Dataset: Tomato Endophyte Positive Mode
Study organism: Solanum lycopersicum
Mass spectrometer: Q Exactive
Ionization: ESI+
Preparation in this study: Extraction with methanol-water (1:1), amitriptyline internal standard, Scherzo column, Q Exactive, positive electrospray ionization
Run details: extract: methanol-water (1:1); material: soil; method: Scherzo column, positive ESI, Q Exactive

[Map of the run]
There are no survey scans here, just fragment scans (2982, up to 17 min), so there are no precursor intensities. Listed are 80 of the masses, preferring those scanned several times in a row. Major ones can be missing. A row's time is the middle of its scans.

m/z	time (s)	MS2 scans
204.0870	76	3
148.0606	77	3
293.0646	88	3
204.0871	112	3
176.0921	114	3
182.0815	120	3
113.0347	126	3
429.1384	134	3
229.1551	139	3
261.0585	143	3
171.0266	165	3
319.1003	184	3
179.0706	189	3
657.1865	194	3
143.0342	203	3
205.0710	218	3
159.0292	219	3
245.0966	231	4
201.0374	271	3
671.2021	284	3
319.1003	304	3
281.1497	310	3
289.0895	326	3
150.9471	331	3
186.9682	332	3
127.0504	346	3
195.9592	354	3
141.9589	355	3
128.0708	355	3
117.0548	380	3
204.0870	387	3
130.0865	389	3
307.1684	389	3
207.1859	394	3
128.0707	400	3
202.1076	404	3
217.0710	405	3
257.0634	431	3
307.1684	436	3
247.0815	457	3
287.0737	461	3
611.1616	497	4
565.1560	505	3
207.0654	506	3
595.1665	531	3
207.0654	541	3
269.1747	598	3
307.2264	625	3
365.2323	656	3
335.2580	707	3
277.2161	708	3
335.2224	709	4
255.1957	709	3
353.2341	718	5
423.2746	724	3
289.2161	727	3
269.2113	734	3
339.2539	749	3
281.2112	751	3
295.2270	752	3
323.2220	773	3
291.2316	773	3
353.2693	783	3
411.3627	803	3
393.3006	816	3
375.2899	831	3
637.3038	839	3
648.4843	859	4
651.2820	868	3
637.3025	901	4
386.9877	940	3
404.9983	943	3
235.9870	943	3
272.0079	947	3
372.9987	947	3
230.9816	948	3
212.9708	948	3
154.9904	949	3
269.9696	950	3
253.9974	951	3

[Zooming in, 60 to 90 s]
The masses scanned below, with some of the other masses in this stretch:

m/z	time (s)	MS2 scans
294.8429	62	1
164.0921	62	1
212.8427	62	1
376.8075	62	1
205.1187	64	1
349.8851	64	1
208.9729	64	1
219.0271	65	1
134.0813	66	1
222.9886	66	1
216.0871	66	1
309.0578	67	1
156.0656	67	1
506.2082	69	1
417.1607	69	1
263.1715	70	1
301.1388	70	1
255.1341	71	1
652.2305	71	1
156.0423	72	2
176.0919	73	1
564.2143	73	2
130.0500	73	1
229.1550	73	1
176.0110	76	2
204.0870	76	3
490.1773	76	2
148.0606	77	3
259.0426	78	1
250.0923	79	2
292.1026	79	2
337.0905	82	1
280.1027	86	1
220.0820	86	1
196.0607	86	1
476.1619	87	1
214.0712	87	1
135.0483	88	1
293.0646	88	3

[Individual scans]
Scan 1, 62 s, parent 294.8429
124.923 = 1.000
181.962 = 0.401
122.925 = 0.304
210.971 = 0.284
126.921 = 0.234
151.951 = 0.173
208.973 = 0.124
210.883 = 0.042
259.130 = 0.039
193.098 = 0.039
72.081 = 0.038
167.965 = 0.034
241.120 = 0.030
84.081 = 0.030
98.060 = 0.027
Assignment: Likely inorganic or metal-containing ion. (p = 0.80)

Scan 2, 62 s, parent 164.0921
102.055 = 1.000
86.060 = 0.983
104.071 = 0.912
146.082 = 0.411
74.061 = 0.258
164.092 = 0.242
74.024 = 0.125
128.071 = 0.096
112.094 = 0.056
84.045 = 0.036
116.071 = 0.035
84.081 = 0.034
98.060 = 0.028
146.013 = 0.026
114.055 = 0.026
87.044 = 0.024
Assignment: Likely formula C6H13NO4 ([M+H]+, ion C6H14NO4+). (p = 1.00). Class: Carboxylic acids and derivatives.
Peak formulas, by exact mass: 164.092 = C6H14NO4+ (precursor); 146.082 = C6H12NO3+ (H2O lost); 128.071 = C6H10NO2+ (2 H2O lost); 104.071 = C4H10NO2+ (C2H4O2 lost); 102.055 = C4H8NO2+ (C2H6O2 lost); 86.060 = C4H8NO+ (C2H6O3 lost); 74.061 = C3H8NO+ (C3H6O3 lost); 74.024 = C2H4NO2+ (C4H10O2 lost)
Possible structures for C6H13NO4 [M+H]+ (probability): 2-[[(2S)-1,1-dihydroxypropan-2-yl]amino]propanoic acid, CC(NC(C)C(O)O)C(=O)O: 0.10; 3-(2,3-dihydroxypropylamino)propanoic acid, O=C(O)CCNCC(O)CO: 0.09; CC(NCCC(=O)O)C(O)O (in silico): 0.04; none of these: 0.77

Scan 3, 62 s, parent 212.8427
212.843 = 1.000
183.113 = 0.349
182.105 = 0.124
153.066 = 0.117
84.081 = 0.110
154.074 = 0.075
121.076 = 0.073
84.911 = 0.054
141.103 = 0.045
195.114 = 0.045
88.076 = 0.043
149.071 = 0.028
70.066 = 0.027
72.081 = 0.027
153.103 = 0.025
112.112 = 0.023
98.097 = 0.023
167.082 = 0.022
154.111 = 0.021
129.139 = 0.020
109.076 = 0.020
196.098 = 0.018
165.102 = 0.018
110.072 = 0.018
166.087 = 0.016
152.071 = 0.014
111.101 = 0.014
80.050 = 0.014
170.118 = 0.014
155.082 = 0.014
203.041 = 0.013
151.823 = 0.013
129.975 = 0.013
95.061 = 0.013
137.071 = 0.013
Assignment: No confident match or formula.

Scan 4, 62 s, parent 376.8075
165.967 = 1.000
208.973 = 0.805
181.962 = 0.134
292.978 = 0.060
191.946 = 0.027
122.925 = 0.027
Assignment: Likely inorganic or metal-containing ion. (p = 0.65)

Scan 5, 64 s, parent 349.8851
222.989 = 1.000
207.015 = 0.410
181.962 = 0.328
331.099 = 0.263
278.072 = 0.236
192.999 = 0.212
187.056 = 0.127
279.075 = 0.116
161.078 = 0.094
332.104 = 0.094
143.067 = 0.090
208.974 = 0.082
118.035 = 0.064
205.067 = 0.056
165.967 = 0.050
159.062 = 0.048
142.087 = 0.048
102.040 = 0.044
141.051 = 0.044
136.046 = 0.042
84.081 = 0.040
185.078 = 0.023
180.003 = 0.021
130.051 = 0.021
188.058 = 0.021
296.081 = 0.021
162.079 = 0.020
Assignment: Likely inorganic or metal-containing ion. A better scan would help confirm this. (p = 0.77)

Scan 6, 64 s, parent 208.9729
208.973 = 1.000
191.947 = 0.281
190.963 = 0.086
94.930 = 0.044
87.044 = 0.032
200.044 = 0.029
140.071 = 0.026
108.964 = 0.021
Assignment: Likely inorganic or metal-containing ion. (p = 0.80)

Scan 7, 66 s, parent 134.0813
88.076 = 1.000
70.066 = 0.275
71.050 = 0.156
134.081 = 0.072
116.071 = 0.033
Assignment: Likely formula C5H11NO3 ([M+H]+, ion C5H12NO3+). (p = 0.99).
Peak formulas, by exact mass: 134.081 = C5H12NO3+ (precursor); 88.076 = C4H10NO+ (CH2O2 lost); 71.050 = C4H7O+ (CH5NO2 lost); 70.066 = C4H8N+ (CH2O2 + H2O lost)
Possible structures for C5H11NO3 [M+H]+ (probability): 2-amino-4-hydroxypentanoic acid, CC(O)CC(N)C(=O)O: 0.14; CCC(O)C(N)C(=O)O: 0.04; 2-Amino-4-hydroxy-3-methylbutanoic acid, CC(CO)C(N)C(=O)O: 0.04; NC(CCCO)C(=O)O: 0.04; none of these: 0.74

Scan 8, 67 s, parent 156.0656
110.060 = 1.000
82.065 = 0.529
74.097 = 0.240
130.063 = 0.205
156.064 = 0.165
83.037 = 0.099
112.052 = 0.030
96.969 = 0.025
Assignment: Likely formula C7H9NO3 ([M+H]+, ion C7H10NO3+). (p = 0.71).
Peak formulas, by exact mass: 110.060 = C6H8NO+ (CH2O2 lost); 82.065 = C5H8N+ (C2H2O3 lost)
Possible structures for C7H9NO3 [M+H]+ (probability): 2-(furan-2-ylamino)propanoic acid, CC(Nc1ccco1)C(=O)O: 0.24; none of these: 0.76

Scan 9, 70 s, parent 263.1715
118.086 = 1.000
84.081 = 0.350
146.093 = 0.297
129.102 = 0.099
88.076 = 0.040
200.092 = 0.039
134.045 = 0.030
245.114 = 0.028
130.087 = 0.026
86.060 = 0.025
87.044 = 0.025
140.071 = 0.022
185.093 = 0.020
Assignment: Ion formula C10H23N4O4+; adduct and structure open. Another ion of the same compound would help confirm this. (p = 0.90).
Peak formulas, by exact mass: 146.093 = C5H12N3O2+ (C5H11NO2 lost); 129.102 = C6H13N2O+ (C4H10N2O3 lost); 118.086 = C5H12NO2+ (C5H11N3O2 lost); 84.081 = C5H10N+ (C5H13N3O4 lost)

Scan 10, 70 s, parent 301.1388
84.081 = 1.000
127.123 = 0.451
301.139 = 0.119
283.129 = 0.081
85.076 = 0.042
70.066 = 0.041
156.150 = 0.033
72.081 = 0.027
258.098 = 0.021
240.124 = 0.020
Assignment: Ion formula probably C13H21N2O6+. (p = 0.59).
Peak formulas, by exact mass: 301.139 = C13H21N2O6+ (precursor); 283.129 = C13H19N2O5+ (H2O lost); 127.123 = C7H15N2+ (C6H6O6 lost); 85.076 = C4H9N2+; 84.081 = C5H10N+; 70.066 = C4H8N+

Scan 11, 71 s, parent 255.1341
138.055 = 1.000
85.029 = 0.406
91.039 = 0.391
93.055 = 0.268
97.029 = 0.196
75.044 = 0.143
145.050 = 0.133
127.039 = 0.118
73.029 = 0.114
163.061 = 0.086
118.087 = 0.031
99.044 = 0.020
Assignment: Level 4: C12H18N2O4 | [M+H]+.
Peak formulas, by exact mass: 145.050 = C6H9O4+ (C6H10N2 lost); 138.055 = C7H8NO2+ (C5H11NO2 lost); 127.039 = C6H7O3+ (C6H12N2O lost); 97.029 = C5H5O2+ (C7H14N2O2 lost); 93.055 = C3H9O3+ (C9H10N2O lost); 91.039 = C3H7O3+ (C9H12N2O lost); 85.029 = C4H5O2+ (C8H14N2O2 lost); 75.044 = C3H7O2+ (C9H12N2O2 lost); 73.029 = C3H5O2+ (C9H14N2O2 lost)

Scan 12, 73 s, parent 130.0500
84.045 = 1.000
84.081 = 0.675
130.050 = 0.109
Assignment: Ion formula C5H8NO3+; adduct and structure open. (p = 1.00). Class: Carboxylic acids and derivatives. Possibly formed in the source.
Peak formulas, by exact mass: 130.050 = C5H8NO3+ (precursor); 84.045 = C4H6NO+ (CH2O2 lost)

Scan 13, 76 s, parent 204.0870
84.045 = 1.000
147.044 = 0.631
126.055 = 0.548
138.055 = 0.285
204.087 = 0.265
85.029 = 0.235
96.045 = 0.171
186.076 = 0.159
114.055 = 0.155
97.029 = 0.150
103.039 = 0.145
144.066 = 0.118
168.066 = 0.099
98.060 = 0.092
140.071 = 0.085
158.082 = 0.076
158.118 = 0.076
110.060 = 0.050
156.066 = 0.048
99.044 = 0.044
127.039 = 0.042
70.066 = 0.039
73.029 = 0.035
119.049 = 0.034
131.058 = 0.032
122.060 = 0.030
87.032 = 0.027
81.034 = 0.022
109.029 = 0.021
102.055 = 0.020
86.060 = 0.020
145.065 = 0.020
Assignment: Ion formula C8H14NO5+; adduct and structure open. (p = 1.00). Class: Organooxygen compounds.
Peak formulas, by exact mass: 204.087 = C8H14NO5+ (precursor); 186.076 = C8H12NO4+ (H2O lost); 168.066 = C8H10NO3+ (2 H2O lost); 158.082 = C7H12NO3+ (CH2O2 lost); 156.066 = C7H10NO3+ (CH4O2 lost); 144.066 = C6H10NO3+ (C2H4O2 lost); 140.071 = C7H10NO2+ (CH2O2 + H2O lost); 138.055 = C7H8NO2+; 127.039 = C6H7O3+ (C2H7NO2 lost); 126.055 = C6H8NO2+ (C2H6O3 lost); 114.055 = C5H8NO2+ (C3H6O3 lost); 110.060 = C6H8NO+ (C2H6O4 lost); 103.039 = C4H7O3+ (C4H7NO2 lost); 99.044 = C5H7O2+ (C3H7NO3 lost); 98.060 = C5H8NO+ (C3H6O4 lost); 97.029 = C5H5O2+ (C3H9NO3 lost); 96.045 = C5H6NO+ (C3H8O4 lost); 85.029 = C4H5O2+ (C4H9NO3 lost); 84.045 = C4H6NO+ (C4H8O4 lost)

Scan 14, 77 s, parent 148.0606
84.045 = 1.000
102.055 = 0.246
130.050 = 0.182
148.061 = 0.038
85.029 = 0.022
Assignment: C5H9NO4, seen as [M+H]+; assigned to glutamic acid, NC(CCC(=O)O)C(=O)O. (p = 0.94).
Peak formulas, by exact mass: 148.061 = C5H10NO4+ (precursor); 130.050 = C5H8NO3+ (H2O lost); 102.055 = C4H8NO2+ (CH2O2 lost); 84.045 = C4H6NO+ (CH2O2 + H2O lost)
Possible structures for C5H9NO4 [M+H]+ (probability): glutamic acid, NC(CCC(=O)O)C(=O)O: 0.94; none of these: 0.06

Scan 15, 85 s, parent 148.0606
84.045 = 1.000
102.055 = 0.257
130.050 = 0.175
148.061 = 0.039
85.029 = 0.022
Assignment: C5H9NO4, seen as [M+H]+; assigned to glutamic acid, NC(CCC(=O)O)C(=O)O. (p = 0.94).
Peak formulas, by exact mass: 148.061 = C5H10NO4+ (precursor); 130.050 = C5H8NO3+ (H2O lost); 102.055 = C4H8NO2+ (CH2O2 lost); 84.045 = C4H6NO+ (CH2O2 + H2O lost)
Possible structures for C5H9NO4 [M+H]+ (probability): glutamic acid, NC(CCC(=O)O)C(=O)O: 0.94; none of these: 0.06

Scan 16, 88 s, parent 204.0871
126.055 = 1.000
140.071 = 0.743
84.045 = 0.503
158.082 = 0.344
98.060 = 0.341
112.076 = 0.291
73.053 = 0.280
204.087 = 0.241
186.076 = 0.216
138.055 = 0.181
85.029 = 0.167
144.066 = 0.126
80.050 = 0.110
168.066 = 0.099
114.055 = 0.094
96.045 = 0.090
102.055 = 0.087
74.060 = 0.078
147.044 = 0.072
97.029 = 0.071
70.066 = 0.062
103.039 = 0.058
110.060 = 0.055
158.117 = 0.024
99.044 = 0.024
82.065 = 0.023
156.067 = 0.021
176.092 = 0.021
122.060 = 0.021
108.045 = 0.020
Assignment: Ion formula C8H14NO5+; adduct and structure open. (p = 1.00).
Peak formulas, by exact mass: 204.087 = C8H14NO5+ (precursor); 186.076 = C8H12NO4+ (H2O lost); 168.066 = C8H10NO3+ (2 H2O lost); 158.082 = C7H12NO3+ (CH2O2 lost); 144.066 = C6H10NO3+ (C2H4O2 lost); 140.071 = C7H10NO2+ (CH2O2 + H2O lost); 138.055 = C7H8NO2+; 126.055 = C6H8NO2+ (C2H6O3 lost); 114.055 = C5H8NO2+ (C3H6O3 lost); 112.076 = C6H10NO+ (C2H4O4 lost); 110.060 = C6H8NO+ (C2H6O4 lost); 103.039 = C4H7O3+ (C4H7NO2 lost); 102.055 = C4H8NO2+ (C4H6O3 lost); 98.060 = C5H8NO+ (C3H6O4 lost); 97.029 = C5H5O2+ (C3H9NO3 lost); 96.045 = C5H6NO+ (C3H8O4 lost); 85.029 = C4H5O2+ (C4H9NO3 lost); 84.045 = C4H6NO+ (C4H8O4 lost); 80.050 = C5H6N+ (C3H8O5 lost); 74.060 = C3H8NO+ (C5H6O4 lost); 70.066 = C4H8N+ (C4H6O5 lost)

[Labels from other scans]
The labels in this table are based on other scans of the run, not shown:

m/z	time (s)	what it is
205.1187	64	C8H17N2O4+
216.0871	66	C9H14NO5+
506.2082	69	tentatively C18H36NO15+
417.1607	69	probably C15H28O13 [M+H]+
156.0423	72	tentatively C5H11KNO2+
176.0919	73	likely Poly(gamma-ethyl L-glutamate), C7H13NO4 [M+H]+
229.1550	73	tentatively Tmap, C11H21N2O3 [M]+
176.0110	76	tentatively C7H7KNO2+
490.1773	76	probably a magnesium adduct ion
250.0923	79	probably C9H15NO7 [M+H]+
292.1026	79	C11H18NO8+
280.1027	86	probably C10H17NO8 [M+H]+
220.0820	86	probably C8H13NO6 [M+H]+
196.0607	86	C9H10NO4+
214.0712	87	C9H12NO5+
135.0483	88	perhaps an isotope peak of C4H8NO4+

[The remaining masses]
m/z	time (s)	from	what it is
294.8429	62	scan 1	probably an inorganic or metal-containing ion
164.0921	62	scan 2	probably C6H13NO4 [M+H]+
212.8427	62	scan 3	unknown
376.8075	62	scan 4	probably an inorganic or metal-containing ion
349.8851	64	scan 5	probably an inorganic or metal-containing ion
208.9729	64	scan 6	probably an inorganic or metal-containing ion
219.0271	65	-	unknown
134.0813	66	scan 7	probably C5H11NO3 [M+H]+
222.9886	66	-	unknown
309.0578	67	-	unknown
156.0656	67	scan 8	probably C7H9NO3 [M+H]+
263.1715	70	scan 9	probably C10H23N4O4+
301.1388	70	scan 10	tentatively C13H21N2O6+
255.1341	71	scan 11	probably C12H18N2O4 [M+H]+
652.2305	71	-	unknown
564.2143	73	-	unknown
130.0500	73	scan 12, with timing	probably [M+H-H2O]+ of the molecule that gives 148.0606 (glutamic acid)
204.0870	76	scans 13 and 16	C8H14NO5+
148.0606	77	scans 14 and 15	glutamic acid, C5H9NO4 [M+H]+
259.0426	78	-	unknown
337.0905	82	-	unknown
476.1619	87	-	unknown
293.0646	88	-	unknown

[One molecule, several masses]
- At 77 s, 2 masses probably come from one molecule, glutamic acid (C5H9NO4): 148.0606 [M+H]+ and 130.0500 [M+H-H2O]+.